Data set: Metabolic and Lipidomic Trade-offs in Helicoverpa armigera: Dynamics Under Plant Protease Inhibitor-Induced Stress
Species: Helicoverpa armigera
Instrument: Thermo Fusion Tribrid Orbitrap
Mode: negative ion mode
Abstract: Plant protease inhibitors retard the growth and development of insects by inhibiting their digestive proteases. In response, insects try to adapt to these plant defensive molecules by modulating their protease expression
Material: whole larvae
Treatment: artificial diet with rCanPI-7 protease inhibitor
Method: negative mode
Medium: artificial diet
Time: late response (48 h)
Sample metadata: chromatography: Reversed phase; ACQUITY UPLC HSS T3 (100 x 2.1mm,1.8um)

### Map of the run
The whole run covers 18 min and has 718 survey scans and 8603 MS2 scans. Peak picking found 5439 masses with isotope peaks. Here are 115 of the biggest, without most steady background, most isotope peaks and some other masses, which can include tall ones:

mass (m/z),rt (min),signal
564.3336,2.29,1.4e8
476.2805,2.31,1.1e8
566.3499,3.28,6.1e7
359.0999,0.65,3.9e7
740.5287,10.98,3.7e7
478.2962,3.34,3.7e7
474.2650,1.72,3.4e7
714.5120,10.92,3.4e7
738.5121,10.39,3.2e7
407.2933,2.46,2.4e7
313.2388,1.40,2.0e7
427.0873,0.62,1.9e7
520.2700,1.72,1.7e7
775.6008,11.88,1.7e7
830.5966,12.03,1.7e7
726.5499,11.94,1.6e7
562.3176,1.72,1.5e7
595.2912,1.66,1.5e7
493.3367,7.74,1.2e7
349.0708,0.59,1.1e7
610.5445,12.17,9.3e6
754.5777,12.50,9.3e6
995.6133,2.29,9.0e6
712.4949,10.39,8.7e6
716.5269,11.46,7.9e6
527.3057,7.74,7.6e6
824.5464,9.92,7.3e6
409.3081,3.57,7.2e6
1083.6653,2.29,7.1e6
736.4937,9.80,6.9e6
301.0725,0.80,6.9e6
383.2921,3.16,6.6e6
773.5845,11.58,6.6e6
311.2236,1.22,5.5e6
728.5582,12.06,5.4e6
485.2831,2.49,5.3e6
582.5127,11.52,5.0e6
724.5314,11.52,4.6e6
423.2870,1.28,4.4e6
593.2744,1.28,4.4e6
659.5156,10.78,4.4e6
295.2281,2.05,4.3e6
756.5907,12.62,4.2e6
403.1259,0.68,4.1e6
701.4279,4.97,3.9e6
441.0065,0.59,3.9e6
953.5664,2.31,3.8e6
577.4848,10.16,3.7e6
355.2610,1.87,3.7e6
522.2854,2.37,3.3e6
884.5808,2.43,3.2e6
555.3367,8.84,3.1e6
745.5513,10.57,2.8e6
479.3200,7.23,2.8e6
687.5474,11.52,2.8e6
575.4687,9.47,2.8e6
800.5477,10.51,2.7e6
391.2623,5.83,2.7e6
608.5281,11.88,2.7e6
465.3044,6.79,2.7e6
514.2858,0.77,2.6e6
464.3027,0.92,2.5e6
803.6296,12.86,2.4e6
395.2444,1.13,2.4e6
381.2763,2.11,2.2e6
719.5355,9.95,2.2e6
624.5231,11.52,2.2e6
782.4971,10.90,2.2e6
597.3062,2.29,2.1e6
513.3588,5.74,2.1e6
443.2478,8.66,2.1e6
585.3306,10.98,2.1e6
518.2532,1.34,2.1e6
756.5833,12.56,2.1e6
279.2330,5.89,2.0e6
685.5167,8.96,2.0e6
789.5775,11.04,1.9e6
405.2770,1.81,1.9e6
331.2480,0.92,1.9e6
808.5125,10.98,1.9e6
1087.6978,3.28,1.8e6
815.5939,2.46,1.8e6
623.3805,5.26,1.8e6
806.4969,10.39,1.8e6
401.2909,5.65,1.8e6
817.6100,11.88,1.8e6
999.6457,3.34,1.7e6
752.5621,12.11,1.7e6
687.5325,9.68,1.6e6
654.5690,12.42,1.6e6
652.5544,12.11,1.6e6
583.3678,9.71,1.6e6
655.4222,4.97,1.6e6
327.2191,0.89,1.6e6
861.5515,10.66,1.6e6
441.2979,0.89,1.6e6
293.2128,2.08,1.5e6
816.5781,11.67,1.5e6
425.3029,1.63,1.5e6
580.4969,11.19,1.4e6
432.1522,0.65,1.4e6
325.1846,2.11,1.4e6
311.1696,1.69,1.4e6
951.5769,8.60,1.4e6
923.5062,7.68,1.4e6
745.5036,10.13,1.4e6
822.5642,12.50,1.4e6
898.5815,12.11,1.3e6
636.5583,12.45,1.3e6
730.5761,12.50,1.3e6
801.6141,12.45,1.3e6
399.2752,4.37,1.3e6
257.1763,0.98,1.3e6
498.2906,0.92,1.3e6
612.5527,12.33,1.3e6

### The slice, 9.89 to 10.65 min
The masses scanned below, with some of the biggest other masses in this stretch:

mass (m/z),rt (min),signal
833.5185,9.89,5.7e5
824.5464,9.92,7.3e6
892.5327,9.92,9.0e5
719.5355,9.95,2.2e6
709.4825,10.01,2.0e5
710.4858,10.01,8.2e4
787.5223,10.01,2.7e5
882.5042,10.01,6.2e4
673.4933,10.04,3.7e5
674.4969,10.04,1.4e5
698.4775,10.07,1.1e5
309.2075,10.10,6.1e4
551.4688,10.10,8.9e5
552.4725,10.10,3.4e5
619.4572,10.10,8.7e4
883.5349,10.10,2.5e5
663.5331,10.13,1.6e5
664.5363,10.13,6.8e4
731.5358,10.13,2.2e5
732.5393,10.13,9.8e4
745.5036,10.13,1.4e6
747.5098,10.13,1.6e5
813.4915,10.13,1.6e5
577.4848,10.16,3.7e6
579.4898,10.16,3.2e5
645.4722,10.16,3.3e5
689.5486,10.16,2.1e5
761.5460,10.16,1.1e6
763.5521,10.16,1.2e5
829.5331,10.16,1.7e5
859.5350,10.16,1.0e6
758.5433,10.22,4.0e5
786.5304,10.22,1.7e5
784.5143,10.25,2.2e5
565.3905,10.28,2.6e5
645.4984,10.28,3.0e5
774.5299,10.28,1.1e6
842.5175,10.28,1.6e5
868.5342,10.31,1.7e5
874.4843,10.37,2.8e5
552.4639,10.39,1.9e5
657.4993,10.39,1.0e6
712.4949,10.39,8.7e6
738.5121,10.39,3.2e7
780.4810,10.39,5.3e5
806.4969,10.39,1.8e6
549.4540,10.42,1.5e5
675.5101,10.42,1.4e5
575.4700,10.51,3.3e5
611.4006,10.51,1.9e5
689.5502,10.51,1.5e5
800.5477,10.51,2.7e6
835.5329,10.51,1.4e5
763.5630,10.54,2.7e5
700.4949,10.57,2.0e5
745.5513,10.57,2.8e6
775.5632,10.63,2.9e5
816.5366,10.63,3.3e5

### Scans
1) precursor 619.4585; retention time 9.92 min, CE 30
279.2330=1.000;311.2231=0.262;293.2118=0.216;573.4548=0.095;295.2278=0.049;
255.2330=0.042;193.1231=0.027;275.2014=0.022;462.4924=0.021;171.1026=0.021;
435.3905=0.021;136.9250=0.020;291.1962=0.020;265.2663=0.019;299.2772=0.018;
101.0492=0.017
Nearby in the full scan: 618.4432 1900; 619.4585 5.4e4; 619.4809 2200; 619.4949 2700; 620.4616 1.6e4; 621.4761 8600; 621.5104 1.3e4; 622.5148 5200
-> Ion formula probably C37H63O7-. (p = 0.88). Likely class: Fatty Acyls. This ion alone may not settle the call.
Peak formulas, by exact mass:
255.2330 C16H31O2-
279.2330 C18H31O2-
293.2118 C18H29O3-
295.2278 C18H31O3-
311.2231 C18H31O4-
573.4548 C36H61O5-

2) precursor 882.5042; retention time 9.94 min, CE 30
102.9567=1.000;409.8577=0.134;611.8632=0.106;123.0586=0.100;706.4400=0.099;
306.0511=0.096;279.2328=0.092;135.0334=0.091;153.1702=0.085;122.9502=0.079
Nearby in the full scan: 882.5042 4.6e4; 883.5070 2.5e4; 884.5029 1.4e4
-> Ion formula probably C45H79ClNNaO10P-. This ion alone may not settle the call. (p = 0.63).
Peak formulas, by exact mass:
122.9502 C2ClO4-
279.2328 C18H31O2-

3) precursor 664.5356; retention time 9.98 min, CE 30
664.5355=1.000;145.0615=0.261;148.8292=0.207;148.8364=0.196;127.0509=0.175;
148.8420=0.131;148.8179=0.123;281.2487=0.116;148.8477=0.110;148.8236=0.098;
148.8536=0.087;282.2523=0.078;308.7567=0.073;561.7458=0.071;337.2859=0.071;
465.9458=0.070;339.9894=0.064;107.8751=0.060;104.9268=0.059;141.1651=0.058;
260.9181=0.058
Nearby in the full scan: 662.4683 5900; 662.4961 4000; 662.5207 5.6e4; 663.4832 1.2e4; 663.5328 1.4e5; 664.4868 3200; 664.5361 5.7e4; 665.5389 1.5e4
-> Ion formula C39H71N2O6-; adduct and structure open. What was isolated is the M+1 isotope of that ion.

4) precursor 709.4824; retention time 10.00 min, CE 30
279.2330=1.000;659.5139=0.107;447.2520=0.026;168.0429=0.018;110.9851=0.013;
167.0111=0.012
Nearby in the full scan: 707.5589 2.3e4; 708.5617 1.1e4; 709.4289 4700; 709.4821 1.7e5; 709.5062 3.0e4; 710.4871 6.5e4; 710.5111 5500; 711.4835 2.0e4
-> CCCCCC=CCC=CCCCCCCCC(=O)OCC(COP(=O)(O)OC)OC(=O)CCCCCCCC=CCC=CCCCCC or a close isomer (C40H71O8P, [M-H]-). (p = 0.99). Likely class: Glycerophospholipids.
Peak formulas, by exact mass:
279.2330 C18H31O2-
Candidates for C40H71O8P [M-H]-, with the chance of each:
CCCCCC=CCC=CCCCCCCCC(=O)OCC(COP(=O)(O)OC)OC(=O)CCCCCCCC=CCC=CCCCCC: 41%
CCCCC=CCC=CCCCCCCCC(=O)OCC(COP(=O)(O)OCC)OC(=O)CCCCCCCC=CCC=CCCCCC: 11%
CCC=CCC=CCC=CCCCCCCCCCC(=O)OC(COC(=O)CCCCCCCC=CCCCCCC)COP(=O)(O)OC: 9%
CCCCC=CCC=CCCCCCCCC(=O)OCC(COP(=O)(O)OC)OC(=O)CCCCCCCC=CCC=CCCCCCC: 5%
other: 34%

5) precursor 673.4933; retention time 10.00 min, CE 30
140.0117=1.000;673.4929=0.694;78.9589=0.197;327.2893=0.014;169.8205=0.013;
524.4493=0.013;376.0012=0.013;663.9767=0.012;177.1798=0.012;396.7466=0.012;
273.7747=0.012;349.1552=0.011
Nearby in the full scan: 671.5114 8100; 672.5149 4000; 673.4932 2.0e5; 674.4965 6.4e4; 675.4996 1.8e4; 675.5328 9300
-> Likely the lipid PE-Cer 34:2;O3 (C36H71N2O7P, [M-H]-). (p = 0.82).
Peak formulas, by exact mass:
78.9589 O3P-
140.0117 C2H7NO4P-
673.4929 C36H70N2O7P- (precursor)

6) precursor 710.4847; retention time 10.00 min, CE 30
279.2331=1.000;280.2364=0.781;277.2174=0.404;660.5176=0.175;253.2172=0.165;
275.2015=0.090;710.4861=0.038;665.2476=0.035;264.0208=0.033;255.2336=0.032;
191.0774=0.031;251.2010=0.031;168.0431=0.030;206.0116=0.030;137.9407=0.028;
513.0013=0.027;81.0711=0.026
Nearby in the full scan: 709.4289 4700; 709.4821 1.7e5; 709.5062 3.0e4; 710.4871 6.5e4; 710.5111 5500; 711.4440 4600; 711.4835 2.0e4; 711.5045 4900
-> CCCCCC=CCC=CCCCCCCCC(=O)OCC(COP(=O)(O)OC)OC(=O)CCCCCCCC=CCC=CCCCCC or a close isomer (C40H71O8P, [M-H]-). (p = 0.93) Likely class: Glycerophospholipids. What was isolated is the M+1 isotope of that ion.

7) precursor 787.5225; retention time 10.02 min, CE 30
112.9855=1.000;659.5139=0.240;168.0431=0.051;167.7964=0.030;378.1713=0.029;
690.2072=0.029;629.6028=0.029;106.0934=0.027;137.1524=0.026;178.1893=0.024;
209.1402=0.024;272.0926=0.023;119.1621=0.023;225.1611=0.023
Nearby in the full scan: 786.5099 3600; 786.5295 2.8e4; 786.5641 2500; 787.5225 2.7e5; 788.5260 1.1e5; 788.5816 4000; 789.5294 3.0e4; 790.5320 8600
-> Ion formula C39H77N2NaO10P-; adduct and structure open. This ion alone may not settle the call. (p = 0.96).
Peak formulas, by exact mass:
112.9855 C2H2NaO4-

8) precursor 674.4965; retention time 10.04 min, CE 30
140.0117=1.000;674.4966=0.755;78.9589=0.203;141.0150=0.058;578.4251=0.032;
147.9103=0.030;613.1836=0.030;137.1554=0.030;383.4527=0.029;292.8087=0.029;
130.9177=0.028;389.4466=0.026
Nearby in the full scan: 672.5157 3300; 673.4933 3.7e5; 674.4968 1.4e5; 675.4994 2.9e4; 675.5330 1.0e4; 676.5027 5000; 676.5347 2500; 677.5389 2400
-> Likely the lipid PE-Cer 34:2;O3 (C36H71N2O7P, [M-H]-). What was isolated is the M+1 isotope of that ion. (p = 0.76)

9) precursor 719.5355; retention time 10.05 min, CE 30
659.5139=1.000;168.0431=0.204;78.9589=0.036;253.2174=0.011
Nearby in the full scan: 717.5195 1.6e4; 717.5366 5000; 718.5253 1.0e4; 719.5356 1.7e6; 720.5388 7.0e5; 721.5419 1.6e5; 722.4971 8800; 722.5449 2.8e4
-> Likely the lipid SM 32:1;O2 (C37H75N2O6P, [M+HCOO]-). (p = 0.87).
Peak formulas, by exact mass:
168.0431 C4H11NO4P-
659.5139 C36H72N2O6P-

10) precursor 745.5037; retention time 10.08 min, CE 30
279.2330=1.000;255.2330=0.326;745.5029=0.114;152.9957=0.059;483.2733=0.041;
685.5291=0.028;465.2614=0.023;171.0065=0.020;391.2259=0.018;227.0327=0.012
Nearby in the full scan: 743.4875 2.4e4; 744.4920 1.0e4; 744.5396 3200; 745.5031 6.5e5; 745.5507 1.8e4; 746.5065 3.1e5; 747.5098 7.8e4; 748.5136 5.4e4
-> The fragments point to phosphatidylglycerol (or its isomer BMP): PG 16:0_18:2, C40H75O10P, [M-H]-.
Peak formulas, by exact mass:
152.9957 C3H6O5P-
255.2330 C16H31O2-
279.2330 C18H31O2-
483.2733 C22H44O9P-
745.5029 C40H74O10P- (precursor)

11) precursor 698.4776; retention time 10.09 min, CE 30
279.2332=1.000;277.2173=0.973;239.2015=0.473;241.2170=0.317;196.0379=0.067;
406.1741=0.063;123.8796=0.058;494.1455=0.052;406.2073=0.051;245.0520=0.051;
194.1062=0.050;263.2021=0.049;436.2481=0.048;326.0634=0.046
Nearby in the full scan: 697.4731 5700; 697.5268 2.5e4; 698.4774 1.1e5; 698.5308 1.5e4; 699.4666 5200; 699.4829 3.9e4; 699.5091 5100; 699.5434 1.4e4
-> phosphatidylethanolamine; PE 33:3; C38H70NO8P; [M-H]-.
Peak formulas, by exact mass:
196.0379 C5H11NO5P-
239.2015 C15H27O2-
241.2170 C15H29O2-
263.2021 C17H27O2-
277.2173 C18H29O2-
279.2332 C18H31O2-
436.2481 C20H39NO7P-

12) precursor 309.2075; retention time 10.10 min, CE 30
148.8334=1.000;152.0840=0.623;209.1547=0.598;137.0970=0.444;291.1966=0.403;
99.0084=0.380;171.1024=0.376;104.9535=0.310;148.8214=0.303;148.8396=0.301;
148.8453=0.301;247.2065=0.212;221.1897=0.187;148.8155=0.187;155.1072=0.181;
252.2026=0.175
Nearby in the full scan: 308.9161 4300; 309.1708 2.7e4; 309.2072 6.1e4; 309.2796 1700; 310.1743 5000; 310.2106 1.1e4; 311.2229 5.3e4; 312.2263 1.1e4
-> Ion formula C18H29O4-; adduct and structure open. (p = 0.95).
Peak formulas, by exact mass:
99.0084 C4H3O3-
137.0970 C9H13O-
152.0840 C9H12O2-•
155.1072 C9H15O2-
171.1024 C9H15O3-
209.1547 C13H21O2-
221.1897 C15H25O-
247.2065 C17H27O-
291.1966 C18H27O3-

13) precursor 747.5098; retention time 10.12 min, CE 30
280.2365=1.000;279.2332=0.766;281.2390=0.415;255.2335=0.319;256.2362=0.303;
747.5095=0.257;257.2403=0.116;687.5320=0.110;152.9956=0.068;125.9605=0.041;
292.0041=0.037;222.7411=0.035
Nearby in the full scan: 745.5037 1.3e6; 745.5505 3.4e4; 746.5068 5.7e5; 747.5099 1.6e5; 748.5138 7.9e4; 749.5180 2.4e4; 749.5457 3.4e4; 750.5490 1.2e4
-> Ion formula probably C40H74O10P-. What was isolated is the M+2 isotope of that ion. (p = 0.74)

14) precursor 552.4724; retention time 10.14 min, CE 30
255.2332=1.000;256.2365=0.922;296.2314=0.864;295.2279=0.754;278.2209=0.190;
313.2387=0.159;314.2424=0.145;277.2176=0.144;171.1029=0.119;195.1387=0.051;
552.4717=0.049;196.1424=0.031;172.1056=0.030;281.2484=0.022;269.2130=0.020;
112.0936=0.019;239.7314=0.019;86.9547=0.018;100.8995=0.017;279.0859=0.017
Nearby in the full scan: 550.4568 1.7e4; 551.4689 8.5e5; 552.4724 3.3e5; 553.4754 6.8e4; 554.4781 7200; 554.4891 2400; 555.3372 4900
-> Ion formula C34H63O5-; adduct and structure open. (p = 0.98) Likely class: Fatty Acyls. What was isolated is the M+1 isotope of that ion.

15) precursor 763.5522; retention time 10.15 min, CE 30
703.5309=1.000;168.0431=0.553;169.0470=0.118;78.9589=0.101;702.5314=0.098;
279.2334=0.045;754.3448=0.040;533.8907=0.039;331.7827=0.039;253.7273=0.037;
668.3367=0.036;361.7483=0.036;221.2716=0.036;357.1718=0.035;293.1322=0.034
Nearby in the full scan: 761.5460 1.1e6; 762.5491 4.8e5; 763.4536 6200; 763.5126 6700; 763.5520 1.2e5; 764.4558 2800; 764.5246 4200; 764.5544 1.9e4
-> Likely the lipid SM 34:2;O3 (C39H77N2O7P, [M+HCOO]-). What was isolated is the M+2 isotope of that ion. (p = 0.75)

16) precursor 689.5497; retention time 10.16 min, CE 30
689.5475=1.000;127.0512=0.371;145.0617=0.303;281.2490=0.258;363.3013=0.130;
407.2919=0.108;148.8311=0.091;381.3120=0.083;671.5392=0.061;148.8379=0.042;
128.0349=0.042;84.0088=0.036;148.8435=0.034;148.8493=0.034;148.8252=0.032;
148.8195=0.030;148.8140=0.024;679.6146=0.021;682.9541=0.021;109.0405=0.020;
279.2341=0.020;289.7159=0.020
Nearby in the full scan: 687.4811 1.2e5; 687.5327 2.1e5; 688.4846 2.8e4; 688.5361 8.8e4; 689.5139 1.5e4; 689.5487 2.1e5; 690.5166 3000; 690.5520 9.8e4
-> Ion formula probably C41H73N2O6-. (p = 0.89). Likely class: Carboxylic acids and derivatives.
Peak formulas, by exact mass:
84.0088 C3H2NO2-
109.0405 C5H5N2O-
127.0512 C5H7N2O2-
128.0349 C5H6NO3-
145.0617 C5H9N2O3-
279.2341 C18H31O2-
281.2490 C18H33O2-
363.3013 C22H39N2O2-
381.3120 C22H41N2O3-
407.2919 C23H39N2O4-
671.5392 C41H71N2O5-
689.5475 C41H73N2O6- (precursor)

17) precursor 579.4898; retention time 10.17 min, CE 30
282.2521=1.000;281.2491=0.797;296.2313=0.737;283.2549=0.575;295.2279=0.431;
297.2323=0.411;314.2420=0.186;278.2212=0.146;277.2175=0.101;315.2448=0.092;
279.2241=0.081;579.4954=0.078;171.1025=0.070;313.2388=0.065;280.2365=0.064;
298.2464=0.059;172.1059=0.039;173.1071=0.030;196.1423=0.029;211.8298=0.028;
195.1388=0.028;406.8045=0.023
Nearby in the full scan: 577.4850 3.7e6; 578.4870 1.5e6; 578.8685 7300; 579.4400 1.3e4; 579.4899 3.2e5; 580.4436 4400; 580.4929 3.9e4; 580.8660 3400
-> Ion formula probably C36H65O5-. What was isolated is the M+2 isotope of that ion.

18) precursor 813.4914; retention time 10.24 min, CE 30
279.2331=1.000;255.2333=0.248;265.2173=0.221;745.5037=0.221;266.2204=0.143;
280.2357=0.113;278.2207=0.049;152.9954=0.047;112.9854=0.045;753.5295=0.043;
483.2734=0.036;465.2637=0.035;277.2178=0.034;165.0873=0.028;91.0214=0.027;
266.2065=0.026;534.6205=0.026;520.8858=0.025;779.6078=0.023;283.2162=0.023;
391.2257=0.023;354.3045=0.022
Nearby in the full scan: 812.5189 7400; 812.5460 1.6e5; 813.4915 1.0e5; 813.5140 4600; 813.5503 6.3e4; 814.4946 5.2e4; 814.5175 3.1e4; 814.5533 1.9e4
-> Appears at about the same time as scan 10, and the two masses fit one molecule, C40H75O10P, as [M-H]- there and [M-H+HCOONa]- here. The ion is then C41H75NaO12P-.
Peak formulas, by exact mass:
112.9854 C2H2NaO4-
255.2333 C16H31O2-
265.2173 C17H29O2-
279.2331 C18H31O2-

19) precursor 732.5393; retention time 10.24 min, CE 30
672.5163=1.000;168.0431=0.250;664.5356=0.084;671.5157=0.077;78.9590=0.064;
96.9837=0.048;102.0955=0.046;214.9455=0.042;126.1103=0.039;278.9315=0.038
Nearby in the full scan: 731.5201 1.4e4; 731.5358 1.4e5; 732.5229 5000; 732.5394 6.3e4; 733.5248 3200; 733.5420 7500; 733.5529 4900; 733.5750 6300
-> Ion formula C39H76N2O8P-; adduct and structure open. What was isolated is the M+1 isotope of that ion.

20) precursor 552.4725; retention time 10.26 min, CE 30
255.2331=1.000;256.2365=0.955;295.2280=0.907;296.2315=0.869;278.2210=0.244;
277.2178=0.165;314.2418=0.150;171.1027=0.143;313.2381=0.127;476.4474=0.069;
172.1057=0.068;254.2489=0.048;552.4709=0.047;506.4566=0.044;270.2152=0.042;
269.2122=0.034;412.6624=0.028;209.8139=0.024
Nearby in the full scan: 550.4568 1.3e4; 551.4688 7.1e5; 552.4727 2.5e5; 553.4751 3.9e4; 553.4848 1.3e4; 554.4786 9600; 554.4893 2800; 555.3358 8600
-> Ion formula C34H63O5-; adduct and structure open. (p = 0.98) Likely class: Fatty Acyls. What was isolated is the M+1 isotope of that ion.

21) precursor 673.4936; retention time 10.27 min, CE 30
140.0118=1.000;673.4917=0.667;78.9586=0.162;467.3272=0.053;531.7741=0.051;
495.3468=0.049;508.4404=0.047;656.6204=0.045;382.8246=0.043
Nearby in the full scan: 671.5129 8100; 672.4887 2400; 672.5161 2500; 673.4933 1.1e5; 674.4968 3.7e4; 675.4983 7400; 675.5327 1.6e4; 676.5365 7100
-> Likely the lipid PE-Cer 34:2;O3 (C36H71N2O7P, [M-H]-). (p = 0.82).
Peak formulas, by exact mass:
78.9586 O3P-
140.0118 C2H7NO4P-
673.4917 C36H70N2O7P- (precursor)

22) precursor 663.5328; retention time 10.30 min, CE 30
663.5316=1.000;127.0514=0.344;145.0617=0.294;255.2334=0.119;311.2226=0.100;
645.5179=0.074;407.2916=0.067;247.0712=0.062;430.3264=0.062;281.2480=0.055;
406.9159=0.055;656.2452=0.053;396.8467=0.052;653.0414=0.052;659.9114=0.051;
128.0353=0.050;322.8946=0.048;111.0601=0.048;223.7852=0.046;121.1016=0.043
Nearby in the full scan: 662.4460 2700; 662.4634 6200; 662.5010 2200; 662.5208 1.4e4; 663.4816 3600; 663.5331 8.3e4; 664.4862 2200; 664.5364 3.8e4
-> C39H71N2O6-; most likely C39H72N2O6 as [M-H]-. No structure assigned. (p = 0.90).
Peak formulas, by exact mass:
121.1016 C9H13-
127.0514 C5H7N2O2-
128.0353 C5H6NO3-
145.0617 C5H9N2O3-
247.0712 C12H11N2O4-
255.2334 C16H31O2-
281.2480 C18H33O2-
311.2226 C18H31O4-
407.2916 C23H39N2O4-
645.5179 C39H69N2O5-
663.5316 C39H71N2O6- (precursor)
Candidates for C39H72N2O6 [M-H]-, with the chance of each:
CCCCCCCCCCCCCCCC(=O)N(C(=O)CCCCCCCC=CCC(O)CCCCCC)C(CCC(N)=O)C(=O)O (in silico): 6%
CCCCCCCCCCCCCCCC(=O)OCCCCCCCCC=CCCCCCCCC(=O)NC(CCC(N)=O)C(=O)O (in silico): 6%
CCCCCCCCC=CC(CCCCCCC(=O)NC(CCC(N)=O)C(=O)O)OC(=O)CCCCCCCCCCCCCCC (in silico): 3%
other: 85%

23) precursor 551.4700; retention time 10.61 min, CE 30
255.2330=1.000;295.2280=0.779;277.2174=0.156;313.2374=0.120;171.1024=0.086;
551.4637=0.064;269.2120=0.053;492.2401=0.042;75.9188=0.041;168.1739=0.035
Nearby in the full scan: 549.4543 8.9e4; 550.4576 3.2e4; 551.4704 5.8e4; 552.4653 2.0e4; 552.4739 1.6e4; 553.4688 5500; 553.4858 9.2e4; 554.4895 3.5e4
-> Ion formula C34H63O5-; adduct and structure open. (p = 1.00). Likely class: Fatty Acyls.
Peak formulas, by exact mass:
171.1024 C9H15O3-
255.2330 C16H31O2-
269.2120 C16H29O3-
277.2174 C18H29O2-
295.2280 C18H31O3-
313.2374 C18H33O4-
551.4637 C34H63O5- (precursor)

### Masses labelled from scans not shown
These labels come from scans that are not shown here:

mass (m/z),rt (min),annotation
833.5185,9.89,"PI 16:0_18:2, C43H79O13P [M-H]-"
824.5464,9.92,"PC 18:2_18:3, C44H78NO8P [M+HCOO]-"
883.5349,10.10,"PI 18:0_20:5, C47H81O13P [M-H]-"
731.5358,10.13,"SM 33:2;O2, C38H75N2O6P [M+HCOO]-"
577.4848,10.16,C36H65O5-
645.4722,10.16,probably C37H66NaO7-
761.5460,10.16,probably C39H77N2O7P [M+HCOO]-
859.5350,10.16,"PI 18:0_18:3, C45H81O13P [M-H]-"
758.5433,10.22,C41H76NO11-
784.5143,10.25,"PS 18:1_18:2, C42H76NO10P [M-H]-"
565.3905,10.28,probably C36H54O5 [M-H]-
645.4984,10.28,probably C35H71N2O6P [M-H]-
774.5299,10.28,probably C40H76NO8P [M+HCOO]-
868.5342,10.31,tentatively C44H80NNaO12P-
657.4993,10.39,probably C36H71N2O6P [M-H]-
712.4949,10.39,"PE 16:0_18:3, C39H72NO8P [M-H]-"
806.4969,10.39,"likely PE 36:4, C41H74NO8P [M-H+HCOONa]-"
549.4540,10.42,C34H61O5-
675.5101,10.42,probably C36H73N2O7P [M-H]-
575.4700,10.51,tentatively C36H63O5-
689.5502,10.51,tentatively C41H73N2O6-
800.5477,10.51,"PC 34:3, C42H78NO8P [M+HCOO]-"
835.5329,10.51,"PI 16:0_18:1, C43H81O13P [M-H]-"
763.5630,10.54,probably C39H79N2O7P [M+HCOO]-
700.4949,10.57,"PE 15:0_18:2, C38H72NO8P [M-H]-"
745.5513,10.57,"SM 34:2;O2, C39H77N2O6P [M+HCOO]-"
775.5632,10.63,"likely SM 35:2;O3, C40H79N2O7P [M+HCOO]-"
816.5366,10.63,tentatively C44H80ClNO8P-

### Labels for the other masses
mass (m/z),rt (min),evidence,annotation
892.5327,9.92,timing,probably [M+HCOO+HCOONa]- of the molecule that gives 824.5464 (PC 18:2_18:3)
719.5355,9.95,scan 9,"likely SM 32:1;O2, C37H75N2O6P [M+HCOO]-"
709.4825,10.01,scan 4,"CCCCCC=CCC=CCCCCCCCC(=O)OCC(COP(=O)(O)OC)OC(=O)CCCCCCCC=CCC=CCCCCC or an isomer, C40H71O8P [M-H]-"
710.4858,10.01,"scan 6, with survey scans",probably an isotope peak of 709.4825
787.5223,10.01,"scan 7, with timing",probably [M+HCOO+HCOONa]- of the molecule that gives 719.5355 (likely SM 32:1;O2)
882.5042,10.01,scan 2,tentatively C45H79ClNNaO10P-
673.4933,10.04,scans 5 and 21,"likely PE-Cer 34:2;O3, C36H71N2O7P [M-H]-"
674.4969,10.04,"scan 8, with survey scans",probably an isotope peak of 673.4933
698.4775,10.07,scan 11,"PE 33:3, C38H70NO8P [M-H]-"
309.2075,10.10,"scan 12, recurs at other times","C18H29O4- (perhaps background, or a peak's tail)"
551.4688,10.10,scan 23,C34H63O5-
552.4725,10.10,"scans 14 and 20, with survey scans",probably an isotope peak of 551.4688
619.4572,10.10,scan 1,tentatively C37H63O7-
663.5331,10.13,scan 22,probably C39H72N2O6 [M-H]-
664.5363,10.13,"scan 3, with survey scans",probably an isotope peak of 663.5331
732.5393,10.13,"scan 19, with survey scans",probably an isotope peak of 731.5358
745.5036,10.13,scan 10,"PG 16:0_18:2 or its isomer BMP, C40H75O10P [M-H]-"
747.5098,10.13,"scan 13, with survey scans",probably an isotope peak of 745.5036
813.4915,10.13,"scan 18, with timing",probably [M-H+HCOONa]- of the molecule that gives 745.5036 (PG 16:0_18:2 or its isomer BMP)
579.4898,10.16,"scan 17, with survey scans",probably an isotope peak of 577.4848
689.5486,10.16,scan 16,tentatively C41H73N2O6-
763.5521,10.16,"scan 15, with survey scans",probably an isotope peak of 761.5460
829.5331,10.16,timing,probably [M+HCOO+HCOONa]- of the molecule that gives 761.5460 (C39H77N2O7P)
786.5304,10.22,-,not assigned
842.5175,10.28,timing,probably [M+HCOO+HCOONa]- of the molecule that gives 774.5299 (C40H76NO8P)
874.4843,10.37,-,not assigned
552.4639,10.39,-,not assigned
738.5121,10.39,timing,probably [M-H]- of the molecule that gives 806.4969 (likely PE 36:4)
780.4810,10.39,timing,probably [M-H+HCOONa]- of the molecule that gives 712.4949 (PE 16:0_18:3)
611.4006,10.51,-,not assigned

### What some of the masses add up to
- At 9.92 min, 2 masses probably come from one molecule, PC 18:2_18:3 (C44H78NO8P): 824.5464 [M+HCOO]- and 892.5327 [M+HCOO+HCOONa]-.
- At 9.95 min, 2 masses probably come from one molecule, likely SM 32:1;O2 (C37H75N2O6P): 719.5355 [M+HCOO]- and 787.5223 [M+HCOO+HCOONa]-.
- At 10.13 min, 2 masses probably come from one molecule, PG 16:0_18:2 or its isomer BMP (C40H75O10P): 745.5036 [M-H]- and 813.4915 [M-H+HCOONa]-.
- At 10.16 min, 2 masses probably come from one molecule, C39H77N2O7P: 761.5460 [M+HCOO]- and 829.5331 [M+HCOO+HCOONa]-.
- At 10.28 min, 2 masses probably come from one molecule, C40H76NO8P: 774.5299 [M+HCOO]- and 842.5175 [M+HCOO+HCOONa]-.
- At 10.39 min, 2 masses probably come from one molecule, PE 16:0_18:3 (C39H72NO8P): 712.4949 [M-H]- and 780.4810 [M-H+HCOONa]-.
- At 10.39 min, 2 masses probably come from one molecule, likely PE 36:4 (C41H74NO8P): 806.4969 [M-H+HCOONa]- and 738.5121 [M-H]-.